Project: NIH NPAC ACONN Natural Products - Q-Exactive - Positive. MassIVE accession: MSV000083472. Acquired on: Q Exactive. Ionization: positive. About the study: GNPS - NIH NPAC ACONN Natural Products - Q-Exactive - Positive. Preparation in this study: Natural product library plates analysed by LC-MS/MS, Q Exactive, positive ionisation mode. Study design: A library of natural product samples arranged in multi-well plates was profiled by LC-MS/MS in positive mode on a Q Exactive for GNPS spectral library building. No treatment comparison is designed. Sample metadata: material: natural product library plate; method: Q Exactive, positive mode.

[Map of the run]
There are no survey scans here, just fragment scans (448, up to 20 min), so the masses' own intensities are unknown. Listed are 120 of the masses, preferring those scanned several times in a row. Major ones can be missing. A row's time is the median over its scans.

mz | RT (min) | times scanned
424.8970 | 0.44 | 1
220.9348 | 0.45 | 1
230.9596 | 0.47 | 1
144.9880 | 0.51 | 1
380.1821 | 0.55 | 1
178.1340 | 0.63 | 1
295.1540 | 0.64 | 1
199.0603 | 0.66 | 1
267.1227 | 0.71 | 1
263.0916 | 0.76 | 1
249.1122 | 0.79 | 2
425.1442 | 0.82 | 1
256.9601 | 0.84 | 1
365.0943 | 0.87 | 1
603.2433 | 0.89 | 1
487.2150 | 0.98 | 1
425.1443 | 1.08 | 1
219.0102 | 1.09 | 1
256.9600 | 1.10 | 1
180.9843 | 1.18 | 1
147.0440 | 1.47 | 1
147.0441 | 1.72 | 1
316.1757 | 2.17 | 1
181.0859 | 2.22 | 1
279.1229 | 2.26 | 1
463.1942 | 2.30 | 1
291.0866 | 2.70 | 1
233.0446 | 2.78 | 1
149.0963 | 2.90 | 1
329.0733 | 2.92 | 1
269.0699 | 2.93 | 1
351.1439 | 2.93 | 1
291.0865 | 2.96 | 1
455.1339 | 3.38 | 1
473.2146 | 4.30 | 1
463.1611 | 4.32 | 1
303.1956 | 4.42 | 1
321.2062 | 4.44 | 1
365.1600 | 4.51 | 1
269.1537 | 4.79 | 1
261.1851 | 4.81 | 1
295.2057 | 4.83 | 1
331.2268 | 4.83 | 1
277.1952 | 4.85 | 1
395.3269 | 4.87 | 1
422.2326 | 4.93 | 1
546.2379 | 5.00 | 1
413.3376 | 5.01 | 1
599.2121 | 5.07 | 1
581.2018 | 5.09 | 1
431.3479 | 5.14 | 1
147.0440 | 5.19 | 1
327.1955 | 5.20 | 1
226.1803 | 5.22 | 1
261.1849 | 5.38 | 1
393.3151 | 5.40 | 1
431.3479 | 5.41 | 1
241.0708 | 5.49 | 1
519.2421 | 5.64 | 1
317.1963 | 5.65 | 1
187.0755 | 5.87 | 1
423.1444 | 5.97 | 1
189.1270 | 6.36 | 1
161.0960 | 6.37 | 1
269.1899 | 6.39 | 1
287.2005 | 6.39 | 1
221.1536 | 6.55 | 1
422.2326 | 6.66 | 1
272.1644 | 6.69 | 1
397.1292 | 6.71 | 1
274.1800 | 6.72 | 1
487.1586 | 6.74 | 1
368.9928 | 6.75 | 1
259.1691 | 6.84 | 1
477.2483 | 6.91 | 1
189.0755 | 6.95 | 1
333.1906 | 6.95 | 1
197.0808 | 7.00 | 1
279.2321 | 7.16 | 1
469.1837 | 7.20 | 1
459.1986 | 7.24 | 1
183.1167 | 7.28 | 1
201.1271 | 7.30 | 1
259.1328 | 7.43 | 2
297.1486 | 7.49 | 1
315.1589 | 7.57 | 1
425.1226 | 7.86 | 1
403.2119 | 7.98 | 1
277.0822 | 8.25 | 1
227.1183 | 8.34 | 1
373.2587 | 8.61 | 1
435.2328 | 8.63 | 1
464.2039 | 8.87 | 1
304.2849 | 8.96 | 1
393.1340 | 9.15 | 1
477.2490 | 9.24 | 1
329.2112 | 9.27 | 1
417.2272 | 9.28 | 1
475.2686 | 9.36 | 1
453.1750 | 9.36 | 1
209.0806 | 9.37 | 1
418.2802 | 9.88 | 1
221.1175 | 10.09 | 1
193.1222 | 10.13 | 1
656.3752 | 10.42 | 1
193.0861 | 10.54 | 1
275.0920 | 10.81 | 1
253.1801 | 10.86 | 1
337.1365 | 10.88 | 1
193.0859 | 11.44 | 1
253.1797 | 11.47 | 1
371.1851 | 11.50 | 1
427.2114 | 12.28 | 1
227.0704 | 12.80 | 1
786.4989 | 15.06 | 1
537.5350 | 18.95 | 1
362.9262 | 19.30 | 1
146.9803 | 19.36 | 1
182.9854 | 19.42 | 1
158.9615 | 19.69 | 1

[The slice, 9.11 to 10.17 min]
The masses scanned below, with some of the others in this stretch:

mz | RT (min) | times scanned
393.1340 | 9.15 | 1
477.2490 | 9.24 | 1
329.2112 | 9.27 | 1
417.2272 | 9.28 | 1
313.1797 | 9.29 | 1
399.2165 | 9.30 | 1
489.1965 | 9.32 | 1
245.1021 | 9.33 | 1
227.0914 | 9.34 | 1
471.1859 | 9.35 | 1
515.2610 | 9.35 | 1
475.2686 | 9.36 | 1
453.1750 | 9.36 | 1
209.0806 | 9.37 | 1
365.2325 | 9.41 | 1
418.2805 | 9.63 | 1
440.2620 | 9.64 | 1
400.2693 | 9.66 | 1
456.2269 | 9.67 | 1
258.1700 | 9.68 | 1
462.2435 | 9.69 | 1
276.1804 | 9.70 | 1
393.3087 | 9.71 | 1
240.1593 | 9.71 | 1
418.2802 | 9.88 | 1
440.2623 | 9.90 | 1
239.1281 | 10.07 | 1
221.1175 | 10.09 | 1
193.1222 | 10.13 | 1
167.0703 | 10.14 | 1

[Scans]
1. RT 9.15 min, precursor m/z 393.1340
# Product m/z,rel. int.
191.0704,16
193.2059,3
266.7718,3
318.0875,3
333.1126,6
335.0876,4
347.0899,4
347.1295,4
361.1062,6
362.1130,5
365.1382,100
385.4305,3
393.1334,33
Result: Ion C23H21O6+, likely [M+H-H2O]+ of C23H22O7; structure open.
Candidates for C23H22O7 [M+H-H2O]+, with the chance of each: Sarcolobine, COc1cc2c(cc1OC)C1(O)C(=O)c3ccc4c(c3OC1CO2)C1C(O4)C1(C)C 0.15 | [IIN-based: Match], C=C(C)C1Cc2c(ccc3c2OC2COc4cc(OC)c(OC)cc4C2(O)C3=O)O1 0.11 | other 0.74
Peak formulas, by exact mass: 191.0704: C11H11O3+ | 333.1126: C21H17O4+ | 361.1062: C22H17O5+ | 365.1382: C22H21O5+ | 393.1334: C23H21O6+ (precursor)

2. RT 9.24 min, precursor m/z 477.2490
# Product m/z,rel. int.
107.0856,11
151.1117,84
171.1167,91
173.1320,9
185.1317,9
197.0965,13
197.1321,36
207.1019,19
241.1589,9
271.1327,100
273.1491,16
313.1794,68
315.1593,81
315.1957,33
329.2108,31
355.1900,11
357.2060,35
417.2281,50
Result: Tentative composition C26H37O8+.
Peak formulas, by exact mass: 107.0856: C8H11+ | 151.1117: C10H15O+ | 171.1167: C13H15+ | 173.1320: C13H17+ | 185.1317: C14H17+ | 197.0965: C14H13O+ | 197.1321: C15H17+ | 207.1019: C12H15O3+ | 241.1589: C17H21O+ | 271.1327: C17H19O3+ | 273.1491: C17H21O3+ | 313.1794: C20H25O3+ | 315.1593: C19H23O4+ | 315.1957: C20H27O3+ | 329.2108: C21H29O3+ | 355.1900: C22H27O4+ | 357.2060: C22H29O4+ | 417.2281: C24H33O6+

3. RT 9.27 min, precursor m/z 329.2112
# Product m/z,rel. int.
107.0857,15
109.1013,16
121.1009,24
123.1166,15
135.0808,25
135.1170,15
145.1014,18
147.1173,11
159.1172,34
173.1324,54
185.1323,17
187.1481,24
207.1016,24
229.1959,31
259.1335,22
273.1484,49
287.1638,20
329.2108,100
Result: Ion formula C21H29O3+; adduct and structure open.
Peak formulas, by exact mass: 107.0857: C8H11+ | 109.1013: C8H13+ | 121.1009: C9H13+ | 123.1166: C9H15+ | 135.0808: C9H11O+ | 135.1170: C10H15+ | 145.1014: C11H13+ | 147.1173: C11H15+ | 159.1172: C12H15+ | 173.1324: C13H17+ | 185.1323: C14H17+ | 187.1481: C14H19+ | 207.1016: C12H15O3+ | 229.1959: C17H25+ | 259.1335: C16H19O3+ | 273.1484: C17H21O3+ | 287.1638: C18H23O3+ | 329.2108: C21H29O3+ (precursor)

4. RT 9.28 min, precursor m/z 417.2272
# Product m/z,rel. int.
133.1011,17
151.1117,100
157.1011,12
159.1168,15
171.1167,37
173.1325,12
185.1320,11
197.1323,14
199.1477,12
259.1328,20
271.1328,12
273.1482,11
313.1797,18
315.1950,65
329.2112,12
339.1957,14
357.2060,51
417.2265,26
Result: Ion formula C24H33O6+; adduct and structure open.
Peak formulas, by exact mass: 133.1011: C10H13+ | 151.1117: C10H15O+ | 157.1011: C12H13+ | 159.1168: C12H15+ | 171.1167: C13H15+ | 173.1325: C13H17+ | 185.1320: C14H17+ | 197.1323: C15H17+ | 199.1477: C15H19+ | 259.1328: C16H19O3+ | 271.1328: C17H19O3+ | 273.1482: C17H21O3+ | 313.1797: C20H25O3+ | 315.1950: C20H27O3+ | 329.2112: C21H29O3+ | 339.1957: C22H27O3+ | 357.2060: C22H29O4+ | 417.2265: C24H33O6+ (precursor)

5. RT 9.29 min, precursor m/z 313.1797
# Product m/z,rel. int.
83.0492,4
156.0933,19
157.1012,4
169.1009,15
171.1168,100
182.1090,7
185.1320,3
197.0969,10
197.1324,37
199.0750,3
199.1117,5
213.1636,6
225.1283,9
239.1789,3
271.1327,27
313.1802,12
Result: Ion C20H25O3+, likely [M+H]+ of C20H24O3; structure open.
Candidates for C20H24O3 [M+H]+, with the chance of each: CCc1cc(C)cc(CC)c1C1=C(O)C2C3CCC(O3)C2C1=O 0.06 | CC(C)c1ccc2c(c1)C(=O)CC1C23CCC(OC3=O)C1(C)C 0.05 | other 0.89
Peak formulas, by exact mass: 83.0492: C5H7O+ | 156.0933: C12H12+• | 169.1009: C13H13+ | 171.1168: C13H15+ | 197.0969: C14H13O+ | 197.1324: C15H17+ | 199.1117: C14H15O+ | 213.1636: C16H21+ | 225.1283: C16H17O+ | 271.1327: C17H19O3+ | 313.1802: C20H25O3+ (precursor)

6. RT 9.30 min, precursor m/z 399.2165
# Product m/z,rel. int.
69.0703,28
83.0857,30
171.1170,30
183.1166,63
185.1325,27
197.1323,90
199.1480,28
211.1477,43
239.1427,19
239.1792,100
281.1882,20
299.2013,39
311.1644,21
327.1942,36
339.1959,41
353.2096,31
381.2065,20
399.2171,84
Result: Ion formula C24H31O5+; adduct and structure open.
Peak formulas, by exact mass: 69.0703: C5H9+ | 83.0857: C6H11+ | 171.1170: C13H15+ | 183.1166: C14H15+ | 185.1325: C14H17+ | 197.1323: C15H17+ | 199.1480: C15H19+ | 211.1477: C16H19+ | 239.1427: C17H19O+ | 239.1792: C18H23+ | 299.2013: C20H27O2+ | 311.1644: C20H23O3+ | 339.1959: C22H27O3+ | 381.2065: C24H29O4+ | 399.2171: C24H31O5+ (precursor)

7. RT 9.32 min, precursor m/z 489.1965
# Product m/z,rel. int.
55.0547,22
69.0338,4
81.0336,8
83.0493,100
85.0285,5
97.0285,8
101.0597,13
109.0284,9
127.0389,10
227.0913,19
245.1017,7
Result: Ion formula C22H33O12+; adduct and structure open.
Peak formulas, by exact mass: 55.0547: C4H7+ | 69.0338: C4H5O+ | 81.0336: C5H5O+ | 83.0493: C5H7O+ | 85.0285: C4H5O2+ | 97.0285: C5H5O2+ | 101.0597: C5H9O2+ | 109.0284: C6H5O2+ | 127.0389: C6H7O3+ | 227.0913: C11H15O5+ | 245.1017: C11H17O6+

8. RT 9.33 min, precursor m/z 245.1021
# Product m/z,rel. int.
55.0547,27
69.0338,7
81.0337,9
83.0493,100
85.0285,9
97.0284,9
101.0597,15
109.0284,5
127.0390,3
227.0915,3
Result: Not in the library, but it fragments like 2-methyl-3-[(2S,3R,4S,5S,6R)-3,4,5-trihydroxy-6-(hydroxymethyl)oxan-2-yl]oxypyran-4-one (Cc1occc(=O)c1OC1OC(CO)C(O)C(O)C1O) offset by -43.9898 = -CO2. Ion C11H17O6+, neutral C11H16O6. Reads as a carboxyl group missing. The scaffold is a hypothesis.
Peak formulas, by exact mass: 69.0338: C4H5O+ | 81.0337: C5H5O+ | 83.0493: C5H7O+ | 85.0285: C4H5O2+ | 97.0284: C5H5O2+ | 101.0597: C5H9O2+ | 109.0284: C6H5O2+ | 127.0390: C6H7O3+

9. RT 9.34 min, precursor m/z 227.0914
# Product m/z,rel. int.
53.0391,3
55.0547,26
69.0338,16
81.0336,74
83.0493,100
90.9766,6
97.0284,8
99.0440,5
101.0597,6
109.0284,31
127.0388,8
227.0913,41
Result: Ion formula C11H15O5+; adduct and structure open.
Peak formulas, by exact mass: 55.0547: C4H7+ | 69.0338: C4H5O+ | 81.0336: C5H5O+ | 83.0493: C5H7O+ | 97.0284: C5H5O2+ | 99.0440: C5H7O2+ | 101.0597: C5H9O2+ | 109.0284: C6H5O2+ | 127.0388: C6H7O3+ | 227.0913: C11H15O5+ (precursor)

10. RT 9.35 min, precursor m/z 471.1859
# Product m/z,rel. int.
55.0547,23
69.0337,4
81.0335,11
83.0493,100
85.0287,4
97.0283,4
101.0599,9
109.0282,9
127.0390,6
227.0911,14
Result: Ion formula C22H31O11+; adduct and structure open.
Peak formulas, by exact mass: 55.0547: C4H7+ | 81.0335: C5H5O+ | 83.0493: C5H7O+ | 101.0599: C5H9O2+ | 109.0282: C6H5O2+ | 127.0390: C6H7O3+ | 227.0911: C11H15O5+

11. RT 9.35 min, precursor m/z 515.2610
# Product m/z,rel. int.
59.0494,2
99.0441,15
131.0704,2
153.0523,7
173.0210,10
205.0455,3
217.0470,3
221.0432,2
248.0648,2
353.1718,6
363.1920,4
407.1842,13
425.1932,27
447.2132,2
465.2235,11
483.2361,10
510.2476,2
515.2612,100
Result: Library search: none. Formula candidates: C27H40NaO8+ 0.21. Low-mass fragments fit 131.0704 C6H11O3+, 99.0441 C5H7O2+, 59.0494 C3H7O+.

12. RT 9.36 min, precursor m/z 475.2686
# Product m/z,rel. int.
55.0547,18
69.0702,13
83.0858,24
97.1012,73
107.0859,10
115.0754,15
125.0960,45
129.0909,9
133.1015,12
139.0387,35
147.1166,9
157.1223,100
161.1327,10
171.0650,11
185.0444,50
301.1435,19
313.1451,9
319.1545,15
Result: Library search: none. Formula candidates: C27H39O7+ 0.75. If C27H39O7+: fragments: 319.1545 C18H23O5+, 301.1435 C18H21O4+, 185.0444 C8H9O5+, 171.0650 C8H11O4+, 161.1327 C12H17+, 157.1223 C9H17O2+, 147.1166 C11H15+, 139.0387 C7H7O3+, 133.1015 C10H13+, 129.0909 C7H13O2+, 125.0960 C8H13O+, 115.0754 C6H11O2+, 107.0859 C8H11+, 97.1012 C7H13+, 83.0858 C6H11+, 69.0702 C5H9+, 55.0547 C4H7+.

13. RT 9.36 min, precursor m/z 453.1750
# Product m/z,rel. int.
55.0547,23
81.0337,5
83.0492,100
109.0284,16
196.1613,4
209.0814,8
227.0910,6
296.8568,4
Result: Ion formula C22H29O10+; adduct and structure open.
Candidates for C11H14O5 [2M+H]+, with the chance of each: CC=C(C)C(=O)OC1C=CC(=O)OC1CO 0.20 | other 0.80
Peak formulas, by exact mass: 55.0547: C4H7+ | 81.0337: C5H5O+ | 83.0492: C5H7O+ | 109.0284: C6H5O2+ | 209.0814: C11H13O4+ | 227.0910: C11H15O5+

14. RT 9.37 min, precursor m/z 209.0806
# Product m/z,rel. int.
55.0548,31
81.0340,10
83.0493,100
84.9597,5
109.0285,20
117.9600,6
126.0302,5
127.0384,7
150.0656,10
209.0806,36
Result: Ion C11H13O4+, likely [M+H]+ of C11H12O4; structure open.
Peak formulas, by exact mass: 55.0548: C4H7+ | 81.0340: C5H5O+ | 83.0493: C5H7O+ | 109.0285: C6H5O2+ | 127.0384: C6H7O3+ | 209.0806: C11H13O4+ (precursor)

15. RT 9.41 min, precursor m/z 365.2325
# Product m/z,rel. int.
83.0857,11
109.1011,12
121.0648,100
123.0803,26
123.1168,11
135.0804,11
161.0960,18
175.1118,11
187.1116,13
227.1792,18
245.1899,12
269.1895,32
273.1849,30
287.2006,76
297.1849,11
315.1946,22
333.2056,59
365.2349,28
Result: Ion C21H33O5+, likely [M+H]+ of C21H32O5; structure open.
Peak formulas, by exact mass: 83.0857: C6H11+ | 109.1011: C8H13+ | 121.0648: C8H9O+ | 123.0803: C8H11O+ | 123.1168: C9H15+ | 135.0804: C9H11O+ | 161.0960: C11H13O+ | 175.1118: C12H15O+ | 187.1116: C13H15O+ | 227.1792: C17H23+ | 245.1899: C17H25O+ | 269.1895: C19H25O+ | 273.1849: C18H25O2+ | 287.2006: C19H27O2+ | 297.1849: C20H25O2+ | 315.1946: C20H27O3+ | 333.2056: C20H29O4+ | 365.2349: C21H33O5+ (precursor)

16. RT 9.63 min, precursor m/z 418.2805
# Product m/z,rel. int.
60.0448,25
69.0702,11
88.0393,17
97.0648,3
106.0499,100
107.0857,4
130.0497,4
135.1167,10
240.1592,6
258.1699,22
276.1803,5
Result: [M+H]+ of 3-hydroxy-2-[[3-(3-hydroxy-6-methylheptanoyl)oxy-8-methylnonanoyl]amino]propanoic acid (C21H39NO7); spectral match. C(CC(O)CC(=O)OC(CCCCC(C)C)CC(=O)NC(CO)C(=O)O)C(C)C.
Peak formulas, by exact mass: 60.0448: C2H6NO+ | 69.0702: C5H9+ | 88.0393: C3H6NO2+ | 97.0648: C6H9O+ | 106.0499: C3H8NO3+ | 107.0857: C8H11+ | 130.0497: C5H8NO3+ | 135.1167: C10H15+ | 240.1592: C13H22NO3+ | 258.1699: C13H24NO4+ | 276.1803: C13H26NO5+

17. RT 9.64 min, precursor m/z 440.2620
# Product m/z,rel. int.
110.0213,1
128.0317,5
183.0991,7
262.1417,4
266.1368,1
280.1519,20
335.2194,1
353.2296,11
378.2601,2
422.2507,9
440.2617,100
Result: Comes out with scan 16, and the two masses fit one molecule, C21H39NO7, as [M+H]+ there and [M+Na]+ here. 3-hydroxy-2-[[3-(3-hydroxy-6-methylheptanoyl)oxy-8-methylnonanoyl]amino]propanoic acid, C21H39NO7, [M+Na]+, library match (level 2). SMILES CC(C)CCCCC(CC(=O)NC(CO)C(=O)O)OC(=O)CC(O)CCC(C)C.
Peak formulas, by exact mass: 110.0213: C3H5NNaO2+ | 128.0317: C3H7NNaO3+ | 183.0991: C8H16NaO3+ | 262.1417: C13H21NNaO3+ | 266.1368: C12H21NNaO4+ | 280.1519: C13H23NNaO4+ | 335.2194: C18H32NaO4+ | 353.2296: C18H34NaO5+ | 422.2507: C21H37NNaO6+ | 440.2617: C21H39NNaO7+ (precursor)

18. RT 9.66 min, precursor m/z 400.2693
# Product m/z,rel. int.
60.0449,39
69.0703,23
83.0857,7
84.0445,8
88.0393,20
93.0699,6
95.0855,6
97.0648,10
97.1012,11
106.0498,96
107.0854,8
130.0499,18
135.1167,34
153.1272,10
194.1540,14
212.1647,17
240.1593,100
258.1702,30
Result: Comes out with scan 16, and together they fit one molecule, C21H39NO7, as [M+H]+ there and [M+H-H2O]+ here. The ion is then C21H38NO6+.
Peak formulas, by exact mass: 60.0449: C2H6NO+ | 69.0703: C5H9+ | 83.0857: C6H11+ | 84.0445: C4H6NO+ | 88.0393: C3H6NO2+ | 93.0699: C7H9+ | 95.0855: C7H11+ | 97.0648: C6H9O+ | 97.1012: C7H13+ | 106.0498: C3H8NO3+ | 107.0854: C8H11+ | 130.0499: C5H8NO3+ | 135.1167: C10H15+ | 153.1272: C10H17O+ | 194.1540: C12H20NO+ | 212.1647: C12H22NO2+ | 240.1593: C13H22NO3+ | 258.1702: C13H24NO4+

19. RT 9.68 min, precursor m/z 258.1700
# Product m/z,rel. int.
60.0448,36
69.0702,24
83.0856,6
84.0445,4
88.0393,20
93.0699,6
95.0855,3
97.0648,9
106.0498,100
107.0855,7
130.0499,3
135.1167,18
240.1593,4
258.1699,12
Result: Ion formula C13H24NO4+; adduct and structure open.
Peak formulas, by exact mass: 60.0448: C2H6NO+ | 69.0702: C5H9+ | 83.0856: C6H11+ | 88.0393: C3H6NO2+ | 93.0699: C7H9+ | 97.0648: C6H9O+ | 106.0498: C3H8NO3+ | 107.0855: C8H11+ | 135.1167: C10H15+ | 258.1699: C13H24NO4+ (precursor)

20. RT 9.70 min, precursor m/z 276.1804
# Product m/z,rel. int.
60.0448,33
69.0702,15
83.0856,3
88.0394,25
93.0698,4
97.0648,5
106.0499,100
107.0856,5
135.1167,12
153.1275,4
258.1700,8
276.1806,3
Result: Ion C13H26NO5+, likely [M+H]+ of C13H25NO5; structure open. Class: Carboxylic acids and derivatives.
Candidates for C13H25NO5 [M+H]+, with the chance of each: 3-hydroxydecanoyl serine, CCCCCCCC(O)CC(=O)NC(CO)C(=O)O 0.20 | other 0.80
Peak formulas, by exact mass: 60.0448: C2H6NO+ | 69.0702: C5H9+ | 88.0394: C3H6NO2+ | 97.0648: C6H9O+ | 106.0499: C3H8NO3+ | 107.0856: C8H11+ | 135.1167: C10H15+ | 258.1700: C13H24NO4+ | 276.1806: C13H26NO5+ (precursor)

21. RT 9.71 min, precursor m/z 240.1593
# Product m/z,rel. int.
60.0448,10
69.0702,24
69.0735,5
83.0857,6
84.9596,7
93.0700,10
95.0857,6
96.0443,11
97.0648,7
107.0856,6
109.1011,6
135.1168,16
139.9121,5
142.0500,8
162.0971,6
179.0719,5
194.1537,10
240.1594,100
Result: Ion formula C13H22NO3+; adduct and structure open.
Peak formulas, by exact mass: 60.0448: C2H6NO+ | 69.0702: C5H9+ | 83.0857: C6H11+ | 93.0700: C7H9+ | 95.0857: C7H11+ | 96.0443: C5H6NO+ | 97.0648: C6H9O+ | 107.0856: C8H11+ | 109.1011: C8H13+ | 135.1168: C10H15+ | 142.0500: C6H8NO3+ | 194.1537: C12H20NO+ | 240.1594: C13H22NO3+ (precursor)

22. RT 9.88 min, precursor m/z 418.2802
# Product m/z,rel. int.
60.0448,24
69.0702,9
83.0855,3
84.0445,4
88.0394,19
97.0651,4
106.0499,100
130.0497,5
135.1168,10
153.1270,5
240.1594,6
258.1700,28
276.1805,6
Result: C21H39NO7, seen as [M+H]+. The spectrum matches 3-hydroxy-2-[[3-(3-hydroxy-6-methylheptanoyl)oxy-8-methylnonanoyl]amino]propanoic acid, CC(C)CCCCC(CC(=O)NC(CO)C(=O)O)OC(=O)CC(O)CCC(C)C (MSI level 2). Isomers are not excluded.
Peak formulas, by exact mass: 60.0448: C2H6NO+ | 69.0702: C5H9+ | 83.0855: C6H11+ | 84.0445: C4H6NO+ | 88.0394: C3H6NO2+ | 97.0651: C6H9O+ | 106.0499: C3H8NO3+ | 130.0497: C5H8NO3+ | 135.1168: C10H15+ | 153.1270: C10H17O+ | 240.1594: C13H22NO3+ | 258.1700: C13H24NO4+ | 276.1805: C13H26NO5+

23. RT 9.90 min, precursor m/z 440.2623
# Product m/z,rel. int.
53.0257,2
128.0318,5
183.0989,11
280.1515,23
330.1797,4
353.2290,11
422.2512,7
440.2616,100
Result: Elutes with scan 22, and together they fit one molecule, C21H39NO7, as [M+H]+ there and [M+Na]+ here. Neutral formula C21H39NO7 ([M+Na]+); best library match 3-hydroxy-2-[[3-(3-hydroxy-6-methylheptanoyl)oxy-8-methylnonanoyl]amino]propanoic acid, SMILES CC(C)CCCCC(CC(=O)NC(CO)C(=O)O)OC(=O)CC(O)CCC(C)C.
Peak formulas, by exact mass: 128.0318: C3H7NNaO3+ | 183.0989: C8H16NaO3+ | 280.1515: C13H23NNaO4+ | 353.2290: C18H34NaO5+ | 422.2512: C21H37NNaO6+ | 440.2616: C21H39NNaO7+ (precursor)

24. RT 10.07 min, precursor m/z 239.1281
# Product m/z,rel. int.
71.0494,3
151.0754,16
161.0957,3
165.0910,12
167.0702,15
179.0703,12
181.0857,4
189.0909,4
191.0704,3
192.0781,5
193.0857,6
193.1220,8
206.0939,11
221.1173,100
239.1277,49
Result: Ion C13H19O4+, likely [M+H]+ of C13H18O4; structure open.
Peak formulas, by exact mass: 151.0754: C9H11O2+ | 165.0910: C10H13O2+ | 167.0702: C9H11O3+ | 179.0703: C10H11O3+ | 189.0909: C12H13O2+ | 193.0857: C11H13O3+ | 193.1220: C12H17O2+ | 206.0939: C12H14O3+• | 221.1173: C13H17O3+ | 239.1277: C13H19O4+ (precursor)

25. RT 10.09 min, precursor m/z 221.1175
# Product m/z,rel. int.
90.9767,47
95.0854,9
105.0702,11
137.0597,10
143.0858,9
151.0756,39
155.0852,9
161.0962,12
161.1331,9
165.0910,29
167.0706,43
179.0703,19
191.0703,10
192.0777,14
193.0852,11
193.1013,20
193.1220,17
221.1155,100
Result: Elutes with scan 24, and together they fit one molecule, C13H18O4, as [M+H]+ there and [M+H-H2O]+ here. From this scan alone: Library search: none. No formula scored well. Neutral losses: CO to 193.1220, C2H4 to 193.0852, C3H6 to 179.0703, C2H4O2 to 161.0962. Low-mass fragments fit 167.0706 C9H11O3+, 155.0852 C12H11+, 151.0756 C9H11O2+, 143.0858 C11H11+, 105.0702 C8H9+, 95.0854 C7H11+.

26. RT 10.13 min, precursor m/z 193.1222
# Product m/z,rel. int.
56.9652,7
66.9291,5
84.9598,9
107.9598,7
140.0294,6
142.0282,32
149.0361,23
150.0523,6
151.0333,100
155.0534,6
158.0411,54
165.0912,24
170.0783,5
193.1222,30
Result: Tentative composition C12H17O2+. Possibly formed in the source. Some main peaks are unassigned, so the spectrum may be mixed.

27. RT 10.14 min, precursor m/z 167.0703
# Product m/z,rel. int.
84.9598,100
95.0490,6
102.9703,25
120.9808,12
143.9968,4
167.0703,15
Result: Tentative composition C9H11O3+. Possibly formed in the source. Some main peaks are unassigned, so the spectrum may be mixed.

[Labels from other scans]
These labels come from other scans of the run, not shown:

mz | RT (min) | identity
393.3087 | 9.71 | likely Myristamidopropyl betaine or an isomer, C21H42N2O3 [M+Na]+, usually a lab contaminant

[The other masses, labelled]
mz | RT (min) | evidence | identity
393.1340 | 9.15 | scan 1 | probably C23H22O7 [M+H-H2O]+
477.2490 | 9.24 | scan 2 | tentatively C26H37O8+
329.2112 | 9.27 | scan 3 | C21H29O3+
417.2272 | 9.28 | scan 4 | C24H33O6+
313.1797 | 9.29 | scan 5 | probably C20H24O3 [M+H]+
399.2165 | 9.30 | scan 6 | C24H31O5+
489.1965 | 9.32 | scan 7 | C22H33O12+
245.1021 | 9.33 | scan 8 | C11H17O6+
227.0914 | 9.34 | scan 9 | C11H15O5+
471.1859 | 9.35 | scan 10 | C22H31O11+
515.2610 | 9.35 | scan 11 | unknown
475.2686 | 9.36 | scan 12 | unknown
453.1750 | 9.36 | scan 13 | C22H29O10+
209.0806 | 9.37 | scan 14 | probably C11H12O4 [M+H]+
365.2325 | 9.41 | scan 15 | probably C21H32O5 [M+H]+
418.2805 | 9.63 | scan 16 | putatively 3-hydroxy-2-[[3-(3-hydroxy-6-methylheptanoyl)oxy-8-methylnonanoyl]amino]propanoic acid, C21H39NO7 [M+H]+
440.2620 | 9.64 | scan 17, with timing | probably [M+Na]+ of the molecule that gives 418.2805 (C21H39NO7)
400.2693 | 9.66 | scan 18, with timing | probably [M+H-H2O]+ of the molecule that gives 418.2805 (C21H39NO7)
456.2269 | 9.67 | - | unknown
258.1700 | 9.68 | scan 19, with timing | probably [M+H-H2O]+ of the molecule that gives 276.1804 (C13H25NO5)
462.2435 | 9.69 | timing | probably [M+2Na-H]+ of the molecule that gives 418.2805 (C21H39NO7)
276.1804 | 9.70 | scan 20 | probably C13H25NO5 [M+H]+
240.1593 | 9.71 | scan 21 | C13H22NO3+
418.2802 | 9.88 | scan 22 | putatively 3-hydroxy-2-[[3-(3-hydroxy-6-methylheptanoyl)oxy-8-methylnonanoyl]amino]propanoic acid, C21H39NO7 [M+H]+
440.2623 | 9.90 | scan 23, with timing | probably [M+Na]+ of the molecule that gives 418.2802 (C21H39NO7)
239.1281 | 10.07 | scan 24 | probably C13H18O4 [M+H]+
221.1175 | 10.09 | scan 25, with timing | probably [M+H-H2O]+ of the molecule that gives 239.1281 (C13H18O4)
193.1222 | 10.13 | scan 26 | tentatively C12H17O2+ (the spectrum may be mixed)
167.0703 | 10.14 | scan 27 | tentatively C9H11O3+ (the spectrum may be mixed)

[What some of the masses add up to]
- At 9.63 min, 4 masses probably come from one molecule, putatively 3-hydroxy-2-[[3-(3-hydroxy-6-methylheptanoyl)oxy-8-methylnonanoyl]amino]propanoic acid (C21H39NO7): 418.2805 [M+H]+, 440.2620 [M+Na]+, 400.2693 [M+H-H2O]+ and 462.2435 [M+2Na-H]+.
- At 9.70 min, 2 masses probably come from one molecule, C13H25NO5: 276.1804 [M+H]+ and 258.1700 [M+H-H2O]+.
- At 9.88 min, 2 masses probably come from one molecule, putatively 3-hydroxy-2-[[3-(3-hydroxy-6-methylheptanoyl)oxy-8-methylnonanoyl]amino]propanoic acid (C21H39NO7): 418.2802 [M+H]+ and 440.2623 [M+Na]+.
- At 10.07 min, 2 masses probably come from one molecule, C13H18O4: 239.1281 [M+H]+ and 221.1175 [M+H-H2O]+.